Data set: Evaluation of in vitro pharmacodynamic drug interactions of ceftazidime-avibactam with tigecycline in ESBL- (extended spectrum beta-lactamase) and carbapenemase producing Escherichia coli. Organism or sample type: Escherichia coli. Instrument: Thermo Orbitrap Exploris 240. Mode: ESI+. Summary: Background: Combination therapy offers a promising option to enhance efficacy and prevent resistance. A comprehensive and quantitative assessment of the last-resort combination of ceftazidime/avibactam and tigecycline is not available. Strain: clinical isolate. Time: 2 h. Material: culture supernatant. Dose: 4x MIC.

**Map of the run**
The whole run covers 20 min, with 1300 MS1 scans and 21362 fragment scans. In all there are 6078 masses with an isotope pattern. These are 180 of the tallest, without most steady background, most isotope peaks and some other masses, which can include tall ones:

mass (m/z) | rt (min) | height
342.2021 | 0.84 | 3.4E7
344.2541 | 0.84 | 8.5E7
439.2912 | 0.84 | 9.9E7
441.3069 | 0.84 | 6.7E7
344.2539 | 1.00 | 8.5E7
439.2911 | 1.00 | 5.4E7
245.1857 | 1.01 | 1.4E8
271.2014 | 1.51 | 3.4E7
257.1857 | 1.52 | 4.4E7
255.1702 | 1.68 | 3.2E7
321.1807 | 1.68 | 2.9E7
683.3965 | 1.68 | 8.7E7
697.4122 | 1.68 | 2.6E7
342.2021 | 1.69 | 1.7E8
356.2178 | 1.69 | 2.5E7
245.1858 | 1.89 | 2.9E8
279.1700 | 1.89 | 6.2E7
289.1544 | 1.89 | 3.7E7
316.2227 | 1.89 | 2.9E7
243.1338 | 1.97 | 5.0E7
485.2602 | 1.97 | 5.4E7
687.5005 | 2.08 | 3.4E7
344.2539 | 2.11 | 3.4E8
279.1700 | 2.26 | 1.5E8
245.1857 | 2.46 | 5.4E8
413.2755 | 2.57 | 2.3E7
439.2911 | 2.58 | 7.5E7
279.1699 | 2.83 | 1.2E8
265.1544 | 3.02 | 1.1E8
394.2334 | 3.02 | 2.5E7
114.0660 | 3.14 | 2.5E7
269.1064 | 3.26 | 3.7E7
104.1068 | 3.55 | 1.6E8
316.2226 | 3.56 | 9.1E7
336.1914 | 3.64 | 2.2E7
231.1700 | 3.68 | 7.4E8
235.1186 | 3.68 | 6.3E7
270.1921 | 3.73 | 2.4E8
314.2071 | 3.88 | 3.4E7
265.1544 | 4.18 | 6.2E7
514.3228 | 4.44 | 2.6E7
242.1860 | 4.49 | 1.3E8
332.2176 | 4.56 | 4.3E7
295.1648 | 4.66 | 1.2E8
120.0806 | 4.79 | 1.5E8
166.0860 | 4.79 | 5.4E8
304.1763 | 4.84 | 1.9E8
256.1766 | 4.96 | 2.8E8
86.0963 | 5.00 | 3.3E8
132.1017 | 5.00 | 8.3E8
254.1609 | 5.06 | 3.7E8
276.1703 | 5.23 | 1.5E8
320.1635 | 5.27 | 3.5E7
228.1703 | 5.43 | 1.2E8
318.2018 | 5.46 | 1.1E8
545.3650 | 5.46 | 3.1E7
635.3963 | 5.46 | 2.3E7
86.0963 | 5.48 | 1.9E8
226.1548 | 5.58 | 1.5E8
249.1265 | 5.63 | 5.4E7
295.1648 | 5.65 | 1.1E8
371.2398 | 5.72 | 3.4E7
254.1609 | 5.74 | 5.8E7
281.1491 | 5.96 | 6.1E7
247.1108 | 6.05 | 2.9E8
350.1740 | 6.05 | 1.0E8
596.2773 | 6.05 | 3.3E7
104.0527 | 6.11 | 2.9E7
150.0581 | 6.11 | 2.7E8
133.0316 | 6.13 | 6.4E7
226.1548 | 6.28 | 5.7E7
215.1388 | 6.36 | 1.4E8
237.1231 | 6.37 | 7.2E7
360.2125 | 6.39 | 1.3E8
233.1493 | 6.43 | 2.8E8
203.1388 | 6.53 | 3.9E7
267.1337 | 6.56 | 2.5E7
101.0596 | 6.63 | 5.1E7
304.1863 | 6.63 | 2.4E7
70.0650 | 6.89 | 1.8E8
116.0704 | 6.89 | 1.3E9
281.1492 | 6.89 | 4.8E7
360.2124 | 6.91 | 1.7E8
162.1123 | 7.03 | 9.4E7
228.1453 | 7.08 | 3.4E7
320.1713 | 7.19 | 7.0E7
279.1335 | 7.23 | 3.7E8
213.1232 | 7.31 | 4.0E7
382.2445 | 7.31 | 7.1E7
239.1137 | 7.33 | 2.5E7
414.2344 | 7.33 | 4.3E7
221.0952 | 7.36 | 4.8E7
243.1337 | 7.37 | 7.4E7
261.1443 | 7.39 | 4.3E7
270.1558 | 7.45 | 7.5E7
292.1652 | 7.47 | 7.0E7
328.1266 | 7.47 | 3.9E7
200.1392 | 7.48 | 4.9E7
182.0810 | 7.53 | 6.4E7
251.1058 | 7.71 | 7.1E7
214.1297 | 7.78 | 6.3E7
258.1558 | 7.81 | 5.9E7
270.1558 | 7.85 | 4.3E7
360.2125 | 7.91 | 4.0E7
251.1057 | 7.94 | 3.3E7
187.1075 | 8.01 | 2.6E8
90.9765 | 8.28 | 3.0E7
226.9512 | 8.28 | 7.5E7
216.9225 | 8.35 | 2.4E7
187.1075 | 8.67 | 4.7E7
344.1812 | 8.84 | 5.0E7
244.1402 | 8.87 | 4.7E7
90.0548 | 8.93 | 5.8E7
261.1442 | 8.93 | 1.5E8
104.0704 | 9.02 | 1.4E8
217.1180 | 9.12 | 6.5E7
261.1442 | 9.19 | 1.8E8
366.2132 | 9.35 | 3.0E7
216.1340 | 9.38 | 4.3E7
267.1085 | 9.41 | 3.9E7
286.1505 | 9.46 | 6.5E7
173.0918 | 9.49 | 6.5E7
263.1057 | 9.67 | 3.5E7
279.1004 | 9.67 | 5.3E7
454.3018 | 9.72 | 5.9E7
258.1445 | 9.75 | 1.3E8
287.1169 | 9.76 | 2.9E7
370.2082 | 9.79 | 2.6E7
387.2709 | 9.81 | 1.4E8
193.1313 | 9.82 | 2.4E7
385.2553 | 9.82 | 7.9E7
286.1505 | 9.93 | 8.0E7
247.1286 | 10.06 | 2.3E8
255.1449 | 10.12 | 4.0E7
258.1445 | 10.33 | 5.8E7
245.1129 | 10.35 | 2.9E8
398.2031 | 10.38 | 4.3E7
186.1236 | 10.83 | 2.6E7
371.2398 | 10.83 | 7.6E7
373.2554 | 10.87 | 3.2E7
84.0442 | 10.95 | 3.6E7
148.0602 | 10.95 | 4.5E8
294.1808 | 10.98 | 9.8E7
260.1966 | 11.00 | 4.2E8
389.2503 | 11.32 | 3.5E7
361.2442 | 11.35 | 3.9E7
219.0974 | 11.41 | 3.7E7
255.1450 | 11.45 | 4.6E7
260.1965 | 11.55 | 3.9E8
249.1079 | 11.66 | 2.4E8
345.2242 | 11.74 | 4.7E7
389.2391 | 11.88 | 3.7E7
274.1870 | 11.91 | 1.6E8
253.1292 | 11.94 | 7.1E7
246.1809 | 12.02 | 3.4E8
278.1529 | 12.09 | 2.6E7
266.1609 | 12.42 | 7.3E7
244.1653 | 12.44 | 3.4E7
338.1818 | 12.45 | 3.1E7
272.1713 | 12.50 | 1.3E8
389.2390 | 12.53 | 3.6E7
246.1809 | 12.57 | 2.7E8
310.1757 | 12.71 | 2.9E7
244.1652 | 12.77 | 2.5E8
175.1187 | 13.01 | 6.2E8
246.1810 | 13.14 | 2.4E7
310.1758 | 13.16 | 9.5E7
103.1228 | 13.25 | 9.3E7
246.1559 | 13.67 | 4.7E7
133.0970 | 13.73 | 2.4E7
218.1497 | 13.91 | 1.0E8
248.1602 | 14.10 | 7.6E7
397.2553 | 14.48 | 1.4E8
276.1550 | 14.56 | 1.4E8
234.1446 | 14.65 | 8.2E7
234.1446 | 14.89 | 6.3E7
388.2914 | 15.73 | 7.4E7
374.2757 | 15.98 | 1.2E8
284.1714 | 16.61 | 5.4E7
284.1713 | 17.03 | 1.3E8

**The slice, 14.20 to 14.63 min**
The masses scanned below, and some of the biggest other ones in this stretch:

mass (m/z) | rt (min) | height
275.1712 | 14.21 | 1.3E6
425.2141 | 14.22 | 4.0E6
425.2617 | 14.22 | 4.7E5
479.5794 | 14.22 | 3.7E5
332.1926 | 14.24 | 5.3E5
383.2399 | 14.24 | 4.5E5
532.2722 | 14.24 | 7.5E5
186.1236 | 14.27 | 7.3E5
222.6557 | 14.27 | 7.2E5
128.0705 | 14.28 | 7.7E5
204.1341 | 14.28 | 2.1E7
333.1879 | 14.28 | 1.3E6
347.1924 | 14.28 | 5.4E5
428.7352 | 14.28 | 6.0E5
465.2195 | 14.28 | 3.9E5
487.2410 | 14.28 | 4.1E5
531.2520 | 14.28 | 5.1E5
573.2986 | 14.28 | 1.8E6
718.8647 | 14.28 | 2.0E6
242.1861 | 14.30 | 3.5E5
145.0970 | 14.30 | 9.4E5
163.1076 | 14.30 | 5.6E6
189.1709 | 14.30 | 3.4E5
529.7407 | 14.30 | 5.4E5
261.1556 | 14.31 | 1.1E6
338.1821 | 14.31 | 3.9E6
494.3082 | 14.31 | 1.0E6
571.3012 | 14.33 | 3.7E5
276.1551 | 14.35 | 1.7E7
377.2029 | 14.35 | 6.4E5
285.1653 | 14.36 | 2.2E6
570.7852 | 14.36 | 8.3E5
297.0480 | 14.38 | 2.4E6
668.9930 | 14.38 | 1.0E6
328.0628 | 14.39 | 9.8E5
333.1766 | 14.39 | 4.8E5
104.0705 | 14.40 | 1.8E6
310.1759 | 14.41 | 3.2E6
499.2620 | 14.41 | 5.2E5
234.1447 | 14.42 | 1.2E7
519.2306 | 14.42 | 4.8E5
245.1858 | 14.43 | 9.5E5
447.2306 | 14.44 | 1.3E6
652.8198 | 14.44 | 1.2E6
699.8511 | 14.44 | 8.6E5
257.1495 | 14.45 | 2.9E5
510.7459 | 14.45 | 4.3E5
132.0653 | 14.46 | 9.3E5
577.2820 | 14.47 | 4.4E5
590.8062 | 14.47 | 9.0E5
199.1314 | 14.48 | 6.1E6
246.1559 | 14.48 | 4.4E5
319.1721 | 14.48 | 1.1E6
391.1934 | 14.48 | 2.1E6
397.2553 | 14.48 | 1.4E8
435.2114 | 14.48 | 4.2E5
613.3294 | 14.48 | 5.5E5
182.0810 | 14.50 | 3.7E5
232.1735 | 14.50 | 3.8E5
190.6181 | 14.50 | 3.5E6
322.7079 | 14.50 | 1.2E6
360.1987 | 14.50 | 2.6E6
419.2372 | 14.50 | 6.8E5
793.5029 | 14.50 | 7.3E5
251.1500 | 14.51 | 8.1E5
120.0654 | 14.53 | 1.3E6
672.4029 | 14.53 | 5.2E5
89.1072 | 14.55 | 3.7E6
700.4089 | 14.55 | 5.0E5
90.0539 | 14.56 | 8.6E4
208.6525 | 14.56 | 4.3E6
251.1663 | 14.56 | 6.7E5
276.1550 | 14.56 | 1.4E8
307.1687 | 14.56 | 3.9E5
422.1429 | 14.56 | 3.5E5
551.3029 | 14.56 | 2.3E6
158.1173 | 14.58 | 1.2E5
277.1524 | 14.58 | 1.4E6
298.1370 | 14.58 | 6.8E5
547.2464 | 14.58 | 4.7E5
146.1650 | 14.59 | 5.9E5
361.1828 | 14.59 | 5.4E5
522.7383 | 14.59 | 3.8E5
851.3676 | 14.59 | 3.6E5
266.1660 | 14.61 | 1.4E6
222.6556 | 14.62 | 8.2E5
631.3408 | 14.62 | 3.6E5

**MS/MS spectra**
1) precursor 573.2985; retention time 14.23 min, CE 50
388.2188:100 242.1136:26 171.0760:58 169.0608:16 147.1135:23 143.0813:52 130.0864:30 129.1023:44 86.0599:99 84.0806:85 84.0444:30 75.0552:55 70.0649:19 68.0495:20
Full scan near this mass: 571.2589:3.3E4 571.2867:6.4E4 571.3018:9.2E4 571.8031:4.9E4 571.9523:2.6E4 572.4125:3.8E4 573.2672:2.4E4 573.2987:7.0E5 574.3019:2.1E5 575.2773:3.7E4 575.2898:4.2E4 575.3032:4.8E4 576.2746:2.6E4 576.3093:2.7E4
Likely formula C23H40N8O9 ([M+H]+, ion C23H41N8O9+).
Ranked candidates for C23H40N8O9 [M+H]+:
CC(NC(=O)CNC(=O)C1CC(O)CN1C(=O)C(CCC(N)=O)NC(=O)CN)C(=O)NC(CCCCN)C(=O)O (in silico), p=0.19
none of these, p=0.81
Fragment ions:
68.0495 C4H6N+
70.0649 C4H8N+
75.0552 C2H7N2O+
84.0444 C4H6NO+
84.0806 C5H10N+
86.0599 C4H8NO+
129.1023 C6H13N2O+
130.0864 C6H12NO2+
143.0813 C6H11N2O2+
147.1135 C6H15N2O2+
169.0608 C7H9N2O3+
171.0760 C7H11N2O3+
242.1136 C10H16N3O4+
388.2188 C16H30N5O6+

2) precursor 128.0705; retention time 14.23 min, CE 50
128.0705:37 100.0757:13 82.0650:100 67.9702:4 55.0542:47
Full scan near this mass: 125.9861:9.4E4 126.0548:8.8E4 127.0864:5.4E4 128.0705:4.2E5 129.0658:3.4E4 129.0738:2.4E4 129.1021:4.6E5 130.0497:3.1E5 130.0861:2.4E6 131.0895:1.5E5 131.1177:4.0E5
Ion formula C6H10NO2+; adduct and structure open.
Ranked candidates:
O=C(O)C1=NCCCC1 as [M+H]+, p=0.16
Isoguvacine, O=C(O)C1=CCNCC1 as [M+H]+, p=0.07
O=C(O)C1CCC(O)CN1 as [M+H-H2O]+, p=0.04
4-Methylene-proline, C=C1CNC(C(=O)O)C1 as [M+H]+, p=0.04
none of these, p=0.69
Fragment ions:
55.0542 C4H7+ loss of C2H3NO2
82.0650 C5H8N+ loss of CH2O2
100.0757 C5H10NO+ loss of CO
128.0705 C6H10NO2+ precursor

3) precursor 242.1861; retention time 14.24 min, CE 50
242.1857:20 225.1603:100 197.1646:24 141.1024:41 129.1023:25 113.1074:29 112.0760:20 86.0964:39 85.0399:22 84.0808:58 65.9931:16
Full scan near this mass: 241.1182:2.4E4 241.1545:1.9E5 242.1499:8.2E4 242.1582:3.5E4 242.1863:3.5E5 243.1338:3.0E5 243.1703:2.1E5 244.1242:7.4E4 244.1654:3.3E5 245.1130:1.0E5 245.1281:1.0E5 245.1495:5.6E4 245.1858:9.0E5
Likely formula C12H23N3O2 ([M+H]+, ion C12H24N3O2+).
Ranked candidates for C12H23N3O2 [M+H]+:
3-(4-aminobutyl)-6-(2-methylpropyl)piperazine-2,5-dione, CC(C)CC1NC(=O)C(CCCCN)NC1=O, p=0.23
3-(4-aminobutyl)-6-[(2S)-butan-2-yl]piperazine-2,5-dione, CCC(C)C1NC(=O)C(CCCCN)NC1=O (in silico), p=0.04
none of these, p=0.73
Fragment ions:
84.0808 C5H10N+
85.0399 C3H5N2O+
86.0964 C5H12N+
112.0760 C6H10NO+
113.1074 C6H13N2+
129.1023 C6H13N2O+
141.1024 C7H13N2O+
197.1646 C11H21N2O+ loss of CH3NO
225.1603 C12H21N2O2+ loss of NH3
242.1857 C12H24N3O2+ precursor

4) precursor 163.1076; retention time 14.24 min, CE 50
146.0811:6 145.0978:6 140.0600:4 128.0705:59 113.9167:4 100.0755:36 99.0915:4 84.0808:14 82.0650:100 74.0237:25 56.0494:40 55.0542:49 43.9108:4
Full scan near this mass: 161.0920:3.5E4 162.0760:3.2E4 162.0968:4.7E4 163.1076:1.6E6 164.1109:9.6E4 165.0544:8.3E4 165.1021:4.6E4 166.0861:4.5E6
5-hydroxylysine, C6H14N2O3, [M+H]+, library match (level 2). SMILES NC(CCC(O)CN)C(=O)O.
Fragment ions:
55.0542 C4H7+
56.0494 C3H6N+
74.0237 C2H4NO2+ loss of C4H11NO
82.0650 C5H8N+
84.0808 C5H10N+ loss of CH5NO3
99.0915 C5H11N2+ loss of CH2O2 + H2O
100.0755 C5H10NO+ loss of CH5NO2
128.0705 C6H10NO2+ loss of H2O + NH3
145.0978 C6H13N2O2+ loss of H2O
146.0811 C6H12NO3+ loss of NH3

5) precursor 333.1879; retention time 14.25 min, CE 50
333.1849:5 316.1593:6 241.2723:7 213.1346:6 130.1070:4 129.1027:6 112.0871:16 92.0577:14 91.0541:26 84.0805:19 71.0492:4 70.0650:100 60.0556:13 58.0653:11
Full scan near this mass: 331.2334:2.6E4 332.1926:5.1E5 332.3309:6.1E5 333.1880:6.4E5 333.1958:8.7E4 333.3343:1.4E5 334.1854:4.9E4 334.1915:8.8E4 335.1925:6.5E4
Likely formula C12H24N6O5 ([M+H]+, ion C12H25N6O5+).
Ranked candidates for C12H24N6O5 [M+H]+:
Arg-Thr-Gly, CC(O)C(NC(=O)C(N)CCCN=C(N)N)C(=O)NCC(=O)O, p=0.33
none of these, p=0.67
Fragment ions:
58.0653 C3H8N+
70.0650 C4H8N+
71.0492 C4H7O+
84.0805 C5H10N+
91.0541 C7H7+
112.0871 C5H10N3+
129.1027 C6H13N2O+
213.1346 C9H17N4O2+
333.1849 C12H25N6O5+ precursor

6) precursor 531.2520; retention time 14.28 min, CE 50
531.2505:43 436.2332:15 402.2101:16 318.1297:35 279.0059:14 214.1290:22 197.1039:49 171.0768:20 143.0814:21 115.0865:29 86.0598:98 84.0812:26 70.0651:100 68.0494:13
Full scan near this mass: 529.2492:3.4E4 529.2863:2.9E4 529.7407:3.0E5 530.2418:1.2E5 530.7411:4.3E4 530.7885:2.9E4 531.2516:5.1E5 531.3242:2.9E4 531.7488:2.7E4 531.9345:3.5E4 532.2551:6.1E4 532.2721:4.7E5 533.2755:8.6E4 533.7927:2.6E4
Likely formula C20H34N8O9 ([M+H]+, ion C20H35N8O9+).
Fragment ions:
68.0494 C4H6N+
70.0651 C4H8N+
84.0812 C5H10N+
86.0598 C4H8NO+
115.0865 C5H11N2O+
143.0814 C6H11N2O2+
171.0768 C7H11N2O3+
197.1039 C8H13N4O2+
214.1290 C8H16N5O2+
318.1297 C12H20N3O7+
402.2101 C15H28N7O6+
531.2505 C20H35N8O9+ precursor

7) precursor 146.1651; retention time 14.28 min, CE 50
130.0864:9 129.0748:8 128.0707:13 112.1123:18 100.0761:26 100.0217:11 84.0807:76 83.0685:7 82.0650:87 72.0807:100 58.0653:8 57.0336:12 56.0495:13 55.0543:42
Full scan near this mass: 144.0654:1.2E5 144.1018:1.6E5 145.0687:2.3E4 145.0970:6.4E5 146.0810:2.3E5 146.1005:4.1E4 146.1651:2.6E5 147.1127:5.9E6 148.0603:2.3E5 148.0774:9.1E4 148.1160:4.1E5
[M+H]+ of C7H19N3, probably spermidine, NCCCCNCCCN. Some main peaks are unassigned, so the spectrum may be mixed. The spectrum may be mixed.

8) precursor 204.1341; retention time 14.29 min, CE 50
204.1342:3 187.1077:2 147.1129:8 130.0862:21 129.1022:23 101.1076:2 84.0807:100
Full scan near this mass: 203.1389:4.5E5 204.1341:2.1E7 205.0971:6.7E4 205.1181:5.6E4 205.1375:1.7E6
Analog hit: Lysyl-serine | NCCCCC(N)C(=O)NC(CO)C(=O)O | [M+H]+ | delta -30.0106 | -CH2O. Ion C8H18N3O3+, neutral C8H17N3O3.
Fragment ions:
84.0807 C5H10N+
101.1076 C5H13N2+
129.1022 C6H13N2O+ loss of C2H5NO2
130.0862 C6H12NO2+ loss of C2H6N2O
147.1129 C6H15N2O2+ loss of C2H3NO
187.1077 C8H15N2O3+ loss of NH3
204.1342 C8H18N3O3+ precursor

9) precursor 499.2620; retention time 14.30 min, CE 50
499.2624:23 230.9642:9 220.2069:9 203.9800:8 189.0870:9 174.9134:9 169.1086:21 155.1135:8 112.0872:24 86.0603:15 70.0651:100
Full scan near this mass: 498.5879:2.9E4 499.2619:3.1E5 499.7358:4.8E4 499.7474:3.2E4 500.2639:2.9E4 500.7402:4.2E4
Ion formula C20H35N8O7+; adduct and structure open.
Fragment ions:
70.0651 C4H8N+
86.0603 C4H8NO+
112.0872 C5H10N3+
169.1086 C7H13N4O+
189.0870 C7H13N2O4+
499.2624 C20H35N8O7+ precursor

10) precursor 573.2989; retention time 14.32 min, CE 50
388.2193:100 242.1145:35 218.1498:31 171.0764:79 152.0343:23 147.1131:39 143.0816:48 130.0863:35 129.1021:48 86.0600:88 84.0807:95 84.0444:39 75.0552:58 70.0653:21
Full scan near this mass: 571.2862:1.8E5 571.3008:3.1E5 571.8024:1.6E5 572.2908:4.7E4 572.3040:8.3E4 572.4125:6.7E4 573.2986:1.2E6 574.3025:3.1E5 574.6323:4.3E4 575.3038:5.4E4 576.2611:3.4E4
Likely formula C23H40N8O9 ([M+H]+, ion C23H41N8O9+).
Ranked candidates for C23H40N8O9 [M+H]+:
CC(NC(=O)CNC(=O)C1CC(O)CN1C(=O)C(CCC(N)=O)NC(=O)CN)C(=O)NC(CCCCN)C(=O)O (in silico), p=0.19
none of these, p=0.81
Fragment ions:
70.0653 C4H8N+
75.0552 C2H7N2O+
84.0444 C4H6NO+
84.0807 C5H10N+
86.0600 C4H8NO+
129.1021 C6H13N2O+
130.0863 C6H12NO2+
143.0816 C6H11N2O2+
147.1131 C6H15N2O2+
152.0343 C7H6NO3+
171.0764 C7H11N2O3+
218.1498 C9H20N3O3+
242.1145 C11H12N7+
388.2193 C16H30N5O6+

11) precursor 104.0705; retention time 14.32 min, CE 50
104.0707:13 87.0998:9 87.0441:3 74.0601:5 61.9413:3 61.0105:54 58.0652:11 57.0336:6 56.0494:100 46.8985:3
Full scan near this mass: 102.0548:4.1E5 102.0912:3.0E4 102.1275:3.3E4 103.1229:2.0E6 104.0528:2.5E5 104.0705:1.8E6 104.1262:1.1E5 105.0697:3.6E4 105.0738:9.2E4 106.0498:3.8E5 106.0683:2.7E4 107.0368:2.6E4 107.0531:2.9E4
Likely formula C4H9NO2 ([M+H]+, ion C4H10NO2+).
Ranked candidates for C4H9NO2 [M+H]+:
(3-aminooxetan-3-yl)methanol, NC1(CO)COC1, p=0.11
none of these, p=0.89
Fragment ions:
56.0494 C3H6N+ loss of CH4O2
57.0336 C3H5O+ loss of CH5NO
58.0652 C3H8N+ loss of CH2O2
74.0601 C3H8NO+ loss of CH2O
104.0707 C4H10NO2+ precursor

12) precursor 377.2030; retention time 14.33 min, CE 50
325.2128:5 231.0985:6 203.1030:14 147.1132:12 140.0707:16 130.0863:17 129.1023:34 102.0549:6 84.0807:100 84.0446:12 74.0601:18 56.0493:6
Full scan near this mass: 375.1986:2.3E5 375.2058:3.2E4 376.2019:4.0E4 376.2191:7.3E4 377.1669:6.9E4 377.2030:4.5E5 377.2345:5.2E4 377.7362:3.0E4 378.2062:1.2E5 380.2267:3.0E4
Likely formula C15H28N4O7 ([M+H]+, ion C15H29N4O7+).
Fragment ions:
56.0493 C3H6N+
74.0601 C3H8NO+
84.0446 C4H6NO+
84.0807 C5H10N+
102.0549 C4H8NO2+
129.1023 C6H13N2O+
130.0863 C6H12NO2+
140.0707 C7H10NO2+
147.1132 C6H15N2O2+
203.1030 C8H15N2O4+

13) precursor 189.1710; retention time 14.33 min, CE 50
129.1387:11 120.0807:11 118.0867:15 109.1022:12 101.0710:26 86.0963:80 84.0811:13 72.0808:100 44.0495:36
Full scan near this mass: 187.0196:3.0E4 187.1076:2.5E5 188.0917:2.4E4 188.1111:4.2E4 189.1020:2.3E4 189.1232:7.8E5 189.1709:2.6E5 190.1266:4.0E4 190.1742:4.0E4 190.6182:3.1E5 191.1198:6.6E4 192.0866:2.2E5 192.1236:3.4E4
Likely formula C8H20N4O ([M+H]+, ion C8H21N4O+). The spectrum may be mixed.
Ranked candidates for C8H20N4O [M+H]+:
3-(4-aminobutylamino)propylurea, NCCCCNCCCNC(N)=O, p=0.36
none of these, p=0.64
Fragment ions:
44.0495 C2H6N+
72.0808 C4H10N+
84.0811 C5H10N+
86.0963 C5H12N+
101.0710 C4H9N2O+ loss of C4H12N2
129.1387 C7H17N2+ loss of CH4N2O

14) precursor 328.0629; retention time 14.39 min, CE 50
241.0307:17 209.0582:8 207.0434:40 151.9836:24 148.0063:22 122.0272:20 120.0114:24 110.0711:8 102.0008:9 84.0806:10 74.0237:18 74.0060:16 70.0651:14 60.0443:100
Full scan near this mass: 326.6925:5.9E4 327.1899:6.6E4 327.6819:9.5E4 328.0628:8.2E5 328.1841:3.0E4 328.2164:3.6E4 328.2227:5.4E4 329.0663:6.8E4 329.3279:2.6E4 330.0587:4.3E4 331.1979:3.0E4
Likely formula C9H17N3O6S2 ([M+H]+, ion C9H18N3O6S2+).
Ranked candidates for C9H17N3O6S2 [M+H]+:
NC(CSSCC(NC(=O)C(N)CO)C(=O)O)C(=O)O (in silico), p=0.16
NC(CSSC(C(=O)C(N)CO)C(N)C(=O)O)C(=O)O, p=0.04
NC(CSSCC(N)C(=O)NC(CO)C(=O)O)C(=O)O (in silico), p=0.03
none of these, p=0.77
Fragment ions:
60.0443 C2H6NO+
70.0651 C4H8N+
74.0060 C2H4NS+
74.0237 C2H4NO2+
84.0806 C5H10N+
102.0008 C3H4NOS+
110.0711 C5H8N3+
120.0114 C3H6NO2S+
122.0272 C3H8NO2S+
148.0063 C4H6NO3S+
151.9836 C3H6NO2S2+
207.0434 C6H11N2O4S+
209.0582 C6H13N2O4S+
241.0307 C6H13N2O4S2+ loss of C3H5NO2

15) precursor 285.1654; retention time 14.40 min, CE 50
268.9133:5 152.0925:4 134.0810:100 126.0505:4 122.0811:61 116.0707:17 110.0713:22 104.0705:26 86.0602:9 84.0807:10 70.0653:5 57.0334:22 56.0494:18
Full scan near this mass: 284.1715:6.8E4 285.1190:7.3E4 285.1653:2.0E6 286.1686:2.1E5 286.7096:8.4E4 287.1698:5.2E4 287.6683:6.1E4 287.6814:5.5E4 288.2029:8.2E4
Likely formula C10H24N2O7 ([M+H]+, ion C10H25N2O7+).
Ranked candidates for C10H24N2O7 [M+H]+:
OCC(CO)(CO)NCOCNC(CO)(CO)CO (in silico), p=0.13
none of these, p=0.87
Fragment ions:
56.0494 C3H6N+
57.0334 C3H5O+
70.0653 C4H8N+
84.0807 C5H10N+
86.0602 C4H8NO+
104.0705 C4H10NO2+
116.0707 C5H10NO2+
122.0811 C4H12NO3+
134.0810 C5H12NO3+
152.0925 C5H14NO4+

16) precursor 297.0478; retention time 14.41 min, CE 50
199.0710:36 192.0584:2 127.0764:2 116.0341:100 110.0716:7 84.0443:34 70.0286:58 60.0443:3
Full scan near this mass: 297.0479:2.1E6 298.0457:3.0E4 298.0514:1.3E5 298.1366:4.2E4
Ion formula probably C8H14N2O8P+.
Ranked candidates for C8H13N2O8P [M+H]+:
O=C1CCC(C(=O)NC(COP(=O)(O)O)C(=O)O)N1 (in silico), p=0.16
none of these, p=0.84
Fragment ions:
70.0286 C3H4NO+
84.0443 C4H6NO+
116.0341 C4H6NO3+
199.0710 C8H11N2O4+ loss of H3PO4

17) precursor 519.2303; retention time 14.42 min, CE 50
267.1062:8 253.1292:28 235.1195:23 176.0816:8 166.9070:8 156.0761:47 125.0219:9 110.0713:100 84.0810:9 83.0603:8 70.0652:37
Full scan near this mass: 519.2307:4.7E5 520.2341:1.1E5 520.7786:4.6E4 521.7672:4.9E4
Ion formula C22H31N8O7+; adduct and structure open.
Fragment ions:
70.0652 C4H8N+
83.0603 C4H7N2+
84.0810 C5H10N+
110.0713 C5H8N3+
156.0761 C6H10N3O2+
176.0816 C9H10N3O+
235.1195 C11H15N4O2+
253.1292 C11H17N4O3+

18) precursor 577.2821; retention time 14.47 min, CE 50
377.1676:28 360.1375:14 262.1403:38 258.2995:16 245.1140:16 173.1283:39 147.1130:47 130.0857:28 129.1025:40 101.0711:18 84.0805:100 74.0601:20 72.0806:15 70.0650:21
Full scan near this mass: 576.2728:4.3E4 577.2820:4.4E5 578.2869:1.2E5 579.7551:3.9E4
Likely formula C23H40N6O11 ([M+H]+, ion C23H41N6O11+).
Ranked candidates for C23H40N6O11 [M+H]+:
CC(C)C(NC(=O)C(N)C(C)O)C(=O)NC(CC(=O)O)C(=O)NC(CC(=O)O)C(=O)NC(CCCCN)C(=O)O (in silico), p=0.16
none of these, p=0.84
Fragment ions:
70.0650 C4H8N+
72.0806 C4H10N+
74.0601 C3H8NO+
84.0805 C5H10N+
101.0711 C4H9N2O+
129.1025 C6H13N2O+
130.0857 C6H12NO2+
147.1130 C6H15N2O2+
173.1283 C8H17N2O2+
262.1403 C10H20N3O5+
377.1676 C16H27NO9+•

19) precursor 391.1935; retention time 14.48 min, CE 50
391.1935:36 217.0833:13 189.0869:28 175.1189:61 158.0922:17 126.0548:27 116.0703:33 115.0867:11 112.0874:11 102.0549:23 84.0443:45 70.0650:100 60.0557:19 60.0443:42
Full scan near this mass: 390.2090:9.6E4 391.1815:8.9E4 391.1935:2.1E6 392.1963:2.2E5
Likely formula C14H26N6O7 ([M+H]+, ion C14H27N6O7+).
Ranked candidates for C14H26N6O7 [M+H]+:
Ser-Glu-Arg, NC(N)=NCCCC(NC(=O)C(CCC(=O)O)NC(=O)C(N)CO)C(=O)O, p=0.48
Glu-Ser-Arg, NC(N)=NCCCC(NC(=O)C(CO)NC(=O)C(N)CCC(=O)O)C(=O)O, p=0.04
none of these, p=0.48
Fragment ions:
60.0443 C2H6NO+
70.0650 C4H8N+
84.0443 C4H6NO+
102.0549 C4H8NO2+
112.0874 C5H10N3+
115.0867 C5H11N2O+
116.0703 C5H10NO2+
126.0548 C6H8NO2+
158.0922 C6H12N3O2+
175.1189 C6H15N4O2+
189.0869 C7H13N2O4+
391.1935 C14H27N6O7+ precursor

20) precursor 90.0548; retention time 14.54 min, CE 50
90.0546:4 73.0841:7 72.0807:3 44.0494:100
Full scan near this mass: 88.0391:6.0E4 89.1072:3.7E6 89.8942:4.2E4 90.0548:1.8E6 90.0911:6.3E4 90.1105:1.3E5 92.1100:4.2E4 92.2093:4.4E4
Tentatively Alanine, CC(N)C(=O)O (C3H7NO2, [M+H]+).
Ranked candidates for C3H7NO2 [M+H]+:
Alanine, CC(N)C(=O)O, p=0.65
Sarcosine, CNCC(=O)O, p=0.06
none of these, p=0.29
Fragment ions:
44.0494 C2H6N+ loss of CH2O2
90.0546 C3H8NO2+ precursor

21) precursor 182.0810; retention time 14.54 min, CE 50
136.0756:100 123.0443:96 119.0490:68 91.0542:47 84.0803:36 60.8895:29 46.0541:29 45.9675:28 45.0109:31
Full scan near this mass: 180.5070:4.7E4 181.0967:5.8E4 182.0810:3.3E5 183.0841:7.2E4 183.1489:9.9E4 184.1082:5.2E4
[M+H]+ of C9H11NO3, probably Tyrosine, NC(Cc1ccc(O)cc1)C(=O)O.
Ranked candidates for C9H11NO3 [M+H]+:
Tyrosine, NC(Cc1ccc(O)cc1)C(=O)O, p=0.86
none of these, p=0.14
Fragment ions:
84.0803 C5H10N+ loss of C4H2O3
91.0542 C7H7+ benzyl/tropylium
119.0490 C8H7O+ loss of CH5NO2
123.0443 C7H7O2+ loss of C2H5NO
136.0756 C8H10NO+ tyrosine immonium

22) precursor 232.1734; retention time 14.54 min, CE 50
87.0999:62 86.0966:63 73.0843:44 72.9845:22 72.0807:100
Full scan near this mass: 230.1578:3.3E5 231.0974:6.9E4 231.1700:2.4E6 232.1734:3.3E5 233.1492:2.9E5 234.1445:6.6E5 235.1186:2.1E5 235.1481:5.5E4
Tentatively ValylIsoleucine, CCC(C)C(NC(=O)C(N)C(C)C)C(=O)O or a related isomer (C11H22N2O3, [M+H]+). Class: Carboxylic acids and derivatives. What was isolated is the M+1 isotope of that ion.

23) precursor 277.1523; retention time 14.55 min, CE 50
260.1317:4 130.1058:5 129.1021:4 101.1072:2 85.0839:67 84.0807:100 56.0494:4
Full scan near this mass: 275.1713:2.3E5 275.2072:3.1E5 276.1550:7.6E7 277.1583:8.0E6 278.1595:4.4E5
Ion formula C13H22N2NaO3+; adduct and structure open. Another ion of the same compound would help confirm this.
Fragment ions:
56.0494 C3H6N+
84.0807 C5H10N+
129.1021 C6H13N2O+

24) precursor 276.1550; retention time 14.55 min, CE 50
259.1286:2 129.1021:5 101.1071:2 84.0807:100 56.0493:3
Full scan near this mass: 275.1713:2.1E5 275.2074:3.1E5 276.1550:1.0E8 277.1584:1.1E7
Tentatively lysylglutamic acid, NCCCCC(N)C(=O)NC(CCC(=O)O)C(=O)O or a related isomer (C11H21N3O5, [M+H]+). Class: Carboxylic acids and derivatives.
Fragment ions:
84.0807 C5H10N+
129.1021 C6H13N2O+

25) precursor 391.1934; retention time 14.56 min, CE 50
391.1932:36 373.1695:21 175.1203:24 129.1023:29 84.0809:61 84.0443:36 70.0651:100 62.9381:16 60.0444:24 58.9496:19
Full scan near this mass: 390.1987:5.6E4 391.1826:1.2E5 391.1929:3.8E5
Likely formula C14H26N6O7 ([M+H]+, ion C14H27N6O7+). This scan alone may not settle the call.
Ranked candidates for C14H26N6O7 [M+H]+:
Ser-Glu-Arg, NC(N)=NCCCC(NC(=O)C(CCC(=O)O)NC(=O)C(N)CO)C(=O)O, p=0.43
Glu-Ser-Arg, NC(N)=NCCCC(NC(=O)C(CO)NC(=O)C(N)CCC(=O)O)C(=O)O, p=0.04
none of these, p=0.53
Fragment ions:
60.0444 C2H6NO+
70.0651 C4H8N+
84.0443 C4H6NO+
84.0809 C5H10N+
129.1023 C6H13N2O+
391.1932 C14H27N6O7+ precursor

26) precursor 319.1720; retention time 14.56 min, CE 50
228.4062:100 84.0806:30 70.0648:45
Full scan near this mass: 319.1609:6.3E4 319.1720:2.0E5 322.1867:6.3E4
Ion formula C11H23N6O5+; adduct and structure open. This scan alone may not settle the call. Some main peaks are unassigned, so the spectrum may be mixed.

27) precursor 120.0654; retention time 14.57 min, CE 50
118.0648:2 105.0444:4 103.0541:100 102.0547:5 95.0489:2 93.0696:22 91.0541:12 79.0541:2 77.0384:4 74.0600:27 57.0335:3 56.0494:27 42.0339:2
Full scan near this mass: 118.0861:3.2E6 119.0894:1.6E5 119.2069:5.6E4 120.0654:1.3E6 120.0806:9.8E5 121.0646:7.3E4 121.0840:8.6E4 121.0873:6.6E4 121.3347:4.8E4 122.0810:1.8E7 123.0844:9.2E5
Ion formula C4H10NO3+; adduct and structure open.

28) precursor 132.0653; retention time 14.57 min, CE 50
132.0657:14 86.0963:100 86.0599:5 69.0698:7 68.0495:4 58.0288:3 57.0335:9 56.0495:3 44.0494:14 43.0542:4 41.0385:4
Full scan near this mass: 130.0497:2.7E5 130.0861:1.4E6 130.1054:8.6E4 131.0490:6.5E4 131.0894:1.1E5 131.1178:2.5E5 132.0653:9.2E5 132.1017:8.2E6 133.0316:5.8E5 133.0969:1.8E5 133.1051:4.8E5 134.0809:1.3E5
Ion formula C5H10NO3+; adduct and structure open. Some main peaks are unassigned, so the spectrum may be mixed. The spectrum may be mixed.

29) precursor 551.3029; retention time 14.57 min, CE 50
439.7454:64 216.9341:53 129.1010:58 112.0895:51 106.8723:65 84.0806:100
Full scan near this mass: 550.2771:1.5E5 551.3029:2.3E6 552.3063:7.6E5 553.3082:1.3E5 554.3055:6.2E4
Elutes with scan 24, and together they fit one molecule, C11H21N3O5, as [M+H]+ there and [2M+H]+ here. The ion is then C22H43N6O10+.

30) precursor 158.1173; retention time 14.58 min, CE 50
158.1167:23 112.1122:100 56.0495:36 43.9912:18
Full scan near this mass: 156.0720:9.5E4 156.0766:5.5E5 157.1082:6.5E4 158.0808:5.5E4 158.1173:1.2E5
Likely formula C8H15NO2 ([M+H]+, ion C8H16NO2+).
Fragment ions:
56.0495 C3H6N+
112.1122 C7H14N+ loss of CH2O2
158.1167 C8H16NO2+ precursor

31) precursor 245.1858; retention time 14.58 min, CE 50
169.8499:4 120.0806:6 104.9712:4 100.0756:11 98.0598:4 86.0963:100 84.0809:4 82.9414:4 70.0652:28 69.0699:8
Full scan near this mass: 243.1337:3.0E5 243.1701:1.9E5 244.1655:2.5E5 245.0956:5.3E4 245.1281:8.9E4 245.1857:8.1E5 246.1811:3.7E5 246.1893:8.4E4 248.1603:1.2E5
Tentatively H-Leu-Ile-OH, CCC(C)C(NC(=O)C(N)CC(C)C)C(=O)O or a related isomer (C12H24N2O3, [M+H]+).
Fragment ions:
69.0699 C5H9+
70.0652 C4H8N+
84.0809 C5H10N+
86.0963 C5H12N+
100.0756 C5H10NO+
120.0806 C8H10N+

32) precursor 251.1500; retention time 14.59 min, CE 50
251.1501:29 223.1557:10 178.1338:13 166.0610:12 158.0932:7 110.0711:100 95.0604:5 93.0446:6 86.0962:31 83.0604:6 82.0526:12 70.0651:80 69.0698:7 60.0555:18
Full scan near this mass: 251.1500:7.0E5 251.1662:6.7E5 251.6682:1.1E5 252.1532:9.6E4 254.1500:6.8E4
Ion formula C12H19N4O2+; adduct and structure open.
Fragment ions:
69.0698 C5H9+
70.0651 C4H8N+
83.0604 C4H7N2+
86.0962 C5H12N+
93.0446 C5H5N2+
95.0604 C5H7N2+
110.0711 C5H8N3+
158.0932 C6H12N3O2+ loss of C6H7N
166.0610 C7H8N3O2+ loss of C5H11N
178.1338 C10H16N3+ loss of C2H3NO2
223.1557 C11H19N4O+ loss of CO
251.1501 C12H19N4O2+ precursor

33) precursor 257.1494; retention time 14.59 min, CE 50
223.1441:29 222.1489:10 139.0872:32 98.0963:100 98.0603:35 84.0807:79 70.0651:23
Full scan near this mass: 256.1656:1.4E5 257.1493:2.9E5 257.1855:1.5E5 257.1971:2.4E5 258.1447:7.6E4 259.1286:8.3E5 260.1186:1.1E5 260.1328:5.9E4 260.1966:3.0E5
Likely formula C12H20N2O4 ([M+H]+, ion C12H21N2O4+). Class: Carboxylic acids and derivatives. The spectrum may be mixed.
Ranked candidates for C12H20N2O4 [M+H]+:
CCC(C)C(NC(=O)CN1CCCC1=O)C(=O)O, p=0.10
CC(C)CC(NC(=O)C1CCCN1C=O)C(=O)O (in silico), p=0.06
CCC(C)C(NC(=O)C1CCCN1C=O)C(=O)O (in silico), p=0.05
CC(C)CC(NC(=O)CN1CCCC1=O)C(=O)O, p=0.03
none of these, p=0.76
Fragment ions:
70.0651 C4H8N+
84.0807 C5H10N+
98.0603 C5H8NO+
98.0963 C6H12N+
139.0872 C7H11N2O+

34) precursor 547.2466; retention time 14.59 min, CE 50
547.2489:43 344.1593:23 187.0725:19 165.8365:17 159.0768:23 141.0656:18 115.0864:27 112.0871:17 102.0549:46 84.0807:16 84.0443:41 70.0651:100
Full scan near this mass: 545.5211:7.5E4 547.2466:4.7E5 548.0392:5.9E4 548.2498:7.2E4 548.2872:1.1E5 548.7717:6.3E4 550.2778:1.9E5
Likely formula C20H34N8O10 ([M+H]+, ion C20H35N8O10+).
Fragment ions:
70.0651 C4H8N+
84.0443 C4H6NO+
84.0807 C5H10N+
102.0549 C4H8NO2+
112.0871 C5H10N3+
115.0864 C5H11N2O+
141.0656 C6H9N2O2+
159.0768 C6H11N2O3+
187.0725 C8H7N6+
547.2489 C20H35N8O10+ precursor

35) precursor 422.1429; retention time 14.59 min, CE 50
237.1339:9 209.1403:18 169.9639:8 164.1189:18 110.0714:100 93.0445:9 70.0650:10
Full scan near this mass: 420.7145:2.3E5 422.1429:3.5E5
Likely formula C14H24N5O8P ([M+H]+, ion C14H25N5O8P+).
Ranked candidates for C14H24N5O8P [M+H]+:
CC(C)C(NC(=O)C(N)Cc1cnc[nH]1)C(=O)NC(COP(=O)(O)O)C(=O)O (in silico), p=0.20
none of these, p=0.80
Fragment ions:
70.0650 C4H8N+
93.0445 C5H5N2+
110.0714 C5H8N3+

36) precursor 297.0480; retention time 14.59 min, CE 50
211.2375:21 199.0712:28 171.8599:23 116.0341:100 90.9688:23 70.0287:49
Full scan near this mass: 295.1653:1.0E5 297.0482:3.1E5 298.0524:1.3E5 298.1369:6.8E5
Losses from the precursor: H3PO4 to 199.0712. Fragments with one fitting formula: 116.0341 C4H6NO3+, 70.0287 C3H4NO+.

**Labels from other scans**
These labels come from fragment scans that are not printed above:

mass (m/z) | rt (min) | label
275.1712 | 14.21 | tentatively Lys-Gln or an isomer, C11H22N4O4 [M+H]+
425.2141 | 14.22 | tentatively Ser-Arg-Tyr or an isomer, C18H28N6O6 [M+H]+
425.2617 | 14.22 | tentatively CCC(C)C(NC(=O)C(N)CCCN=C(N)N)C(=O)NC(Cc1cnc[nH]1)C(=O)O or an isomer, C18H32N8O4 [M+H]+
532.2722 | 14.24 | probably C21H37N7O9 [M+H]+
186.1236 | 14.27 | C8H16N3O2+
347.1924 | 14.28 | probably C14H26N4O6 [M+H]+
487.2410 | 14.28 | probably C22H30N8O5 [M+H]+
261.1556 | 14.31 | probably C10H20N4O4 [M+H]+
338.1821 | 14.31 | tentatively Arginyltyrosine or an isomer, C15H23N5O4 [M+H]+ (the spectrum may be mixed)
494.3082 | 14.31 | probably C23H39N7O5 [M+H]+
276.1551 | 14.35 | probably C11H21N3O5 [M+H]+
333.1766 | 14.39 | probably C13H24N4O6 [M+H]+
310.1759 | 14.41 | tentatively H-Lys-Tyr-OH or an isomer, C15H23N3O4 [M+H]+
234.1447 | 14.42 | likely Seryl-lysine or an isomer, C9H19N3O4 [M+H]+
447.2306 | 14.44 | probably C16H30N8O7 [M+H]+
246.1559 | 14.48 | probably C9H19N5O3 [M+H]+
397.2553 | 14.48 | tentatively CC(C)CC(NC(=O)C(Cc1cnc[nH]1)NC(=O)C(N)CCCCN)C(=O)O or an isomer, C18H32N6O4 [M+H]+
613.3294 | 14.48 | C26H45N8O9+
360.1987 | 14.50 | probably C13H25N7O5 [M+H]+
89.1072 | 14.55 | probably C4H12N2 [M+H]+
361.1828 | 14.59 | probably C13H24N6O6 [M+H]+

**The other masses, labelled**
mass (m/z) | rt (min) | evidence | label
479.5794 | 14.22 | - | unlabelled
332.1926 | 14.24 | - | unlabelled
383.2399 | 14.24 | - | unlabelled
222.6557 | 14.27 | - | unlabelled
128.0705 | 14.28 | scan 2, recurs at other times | C6H10NO2+ (perhaps background, or a peak's tail)
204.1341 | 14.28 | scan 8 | probably C8H17N3O3 [M+H]+
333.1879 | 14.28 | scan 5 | probably C12H24N6O5 [M+H]+
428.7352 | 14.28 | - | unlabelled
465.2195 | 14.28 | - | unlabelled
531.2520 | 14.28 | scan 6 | probably C20H34N8O9 [M+H]+
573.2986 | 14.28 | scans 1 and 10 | probably C23H40N8O9 [M+H]+
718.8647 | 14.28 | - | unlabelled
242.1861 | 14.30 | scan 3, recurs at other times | probably C12H23N3O2 [M+H]+ (perhaps background, or a peak's tail)
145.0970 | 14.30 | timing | probably [M+H-H2O]+ of the molecule that gives 163.1076 (putatively 5-hydroxylysine)
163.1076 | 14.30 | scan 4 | putatively 5-hydroxylysine, C6H14N2O3 [M+H]+
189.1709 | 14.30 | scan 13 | probably C8H20N4O [M+H]+ (the spectrum may be mixed)
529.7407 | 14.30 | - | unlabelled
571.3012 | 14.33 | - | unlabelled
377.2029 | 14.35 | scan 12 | probably C15H28N4O7 [M+H]+
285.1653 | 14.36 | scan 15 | probably C10H24N2O7 [M+H]+
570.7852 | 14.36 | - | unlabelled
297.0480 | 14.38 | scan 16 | tentatively C8H14N2O8P+
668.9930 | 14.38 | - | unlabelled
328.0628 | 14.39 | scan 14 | probably C9H17N3O6S2 [M+H]+
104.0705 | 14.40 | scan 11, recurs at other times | probably C4H9NO2 [M+H]+ (perhaps background, or a peak's tail)
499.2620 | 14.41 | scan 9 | C20H35N8O7+
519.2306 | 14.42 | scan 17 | C22H31N8O7+
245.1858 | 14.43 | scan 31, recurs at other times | tentatively H-Leu-Ile-OH or an isomer, C12H24N2O3 [M+H]+ (perhaps background, or a peak's tail)
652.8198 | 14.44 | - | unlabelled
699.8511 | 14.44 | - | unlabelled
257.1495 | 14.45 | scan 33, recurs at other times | probably C12H20N2O4 [M+H]+ (the spectrum may be mixed) (perhaps background, or a peak's tail)
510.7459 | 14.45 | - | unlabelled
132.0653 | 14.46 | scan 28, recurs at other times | probably C5H10NO3+ (the spectrum may be mixed) (perhaps background, or a peak's tail)
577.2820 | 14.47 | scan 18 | probably C23H40N6O11 [M+H]+
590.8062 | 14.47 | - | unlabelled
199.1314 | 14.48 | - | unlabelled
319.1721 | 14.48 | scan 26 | probably C11H23N6O5+ (the spectrum may be mixed)
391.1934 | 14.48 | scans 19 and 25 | probably C14H26N6O7 [M+H]+
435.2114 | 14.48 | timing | probably [M+K]+ of the molecule that gives 397.2553 (C18H32N6O4)
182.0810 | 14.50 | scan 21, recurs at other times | likely Tyrosine, C9H11NO3 [M+H]+ (perhaps background, or a peak's tail)
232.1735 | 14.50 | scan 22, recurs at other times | perhaps an isotope peak of C11H23N2O3+ (perhaps background, or a peak's tail)
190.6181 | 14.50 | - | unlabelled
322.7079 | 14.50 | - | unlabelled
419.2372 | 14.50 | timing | probably [M+Na]+ of the molecule that gives 397.2553 (C18H32N6O4)
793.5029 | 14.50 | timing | probably [2M+H]+ of the molecule that gives 397.2553 (C18H32N6O4)
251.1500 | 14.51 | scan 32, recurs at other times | C12H19N4O2+ (perhaps background, or a peak's tail)
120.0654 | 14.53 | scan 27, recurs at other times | probably C4H10NO3+ (perhaps background, or a peak's tail)
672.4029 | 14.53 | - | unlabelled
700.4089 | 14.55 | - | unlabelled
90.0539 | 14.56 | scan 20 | tentatively Alanine, C3H7NO2 [M+H]+
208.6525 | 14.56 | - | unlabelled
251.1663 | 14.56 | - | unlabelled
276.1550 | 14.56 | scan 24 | tentatively lysylglutamic acid or an isomer, C11H21N3O5 [M+H]+
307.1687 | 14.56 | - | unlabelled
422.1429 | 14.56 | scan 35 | probably C14H24N5O8P [M+H]+
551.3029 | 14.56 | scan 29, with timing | probably [2M+H]+ of the molecule that gives 276.1550 (tentatively lysylglutamic acid or an isomer)
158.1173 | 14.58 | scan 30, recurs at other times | probably C8H15NO2 [M+H]+ (perhaps background, or a peak's tail)
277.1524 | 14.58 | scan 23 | probably C13H22N2NaO3+
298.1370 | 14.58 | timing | probably [M+Na]+ of the molecule that gives 276.1550 (tentatively lysylglutamic acid or an isomer)
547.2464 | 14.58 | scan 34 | probably C20H34N8O10 [M+H]+
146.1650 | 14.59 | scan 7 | likely spermidine, C7H19N3 [M+H]+ (the spectrum may be mixed)
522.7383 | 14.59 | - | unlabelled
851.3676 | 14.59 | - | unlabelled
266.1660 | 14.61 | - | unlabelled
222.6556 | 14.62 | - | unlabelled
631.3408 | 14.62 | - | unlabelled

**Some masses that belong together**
- At 14.30 min, 2 masses probably come from one molecule, putatively 5-hydroxylysine (C6H14N2O3): 163.1076 [M+H]+ and 145.0970 [M+H-H2O]+.
- At 14.48 min, 4 masses probably come from one molecule, tentatively CC(C)CC(NC(=O)C(Cc1cnc[nH]1)NC(=O)C(N)CCCCN)C(=O)O or an isomer (C18H32N6O4): 397.2553 [M+H]+, 419.2372 [M+Na]+, 435.2114 [M+K]+ and 793.5029 [2M+H]+.
- At 14.56 min, 3 masses probably come from one molecule, tentatively lysylglutamic acid or an isomer (C11H21N3O5): 276.1550 [M+H]+, 298.1370 [M+Na]+ and 551.3029 [2M+H]+.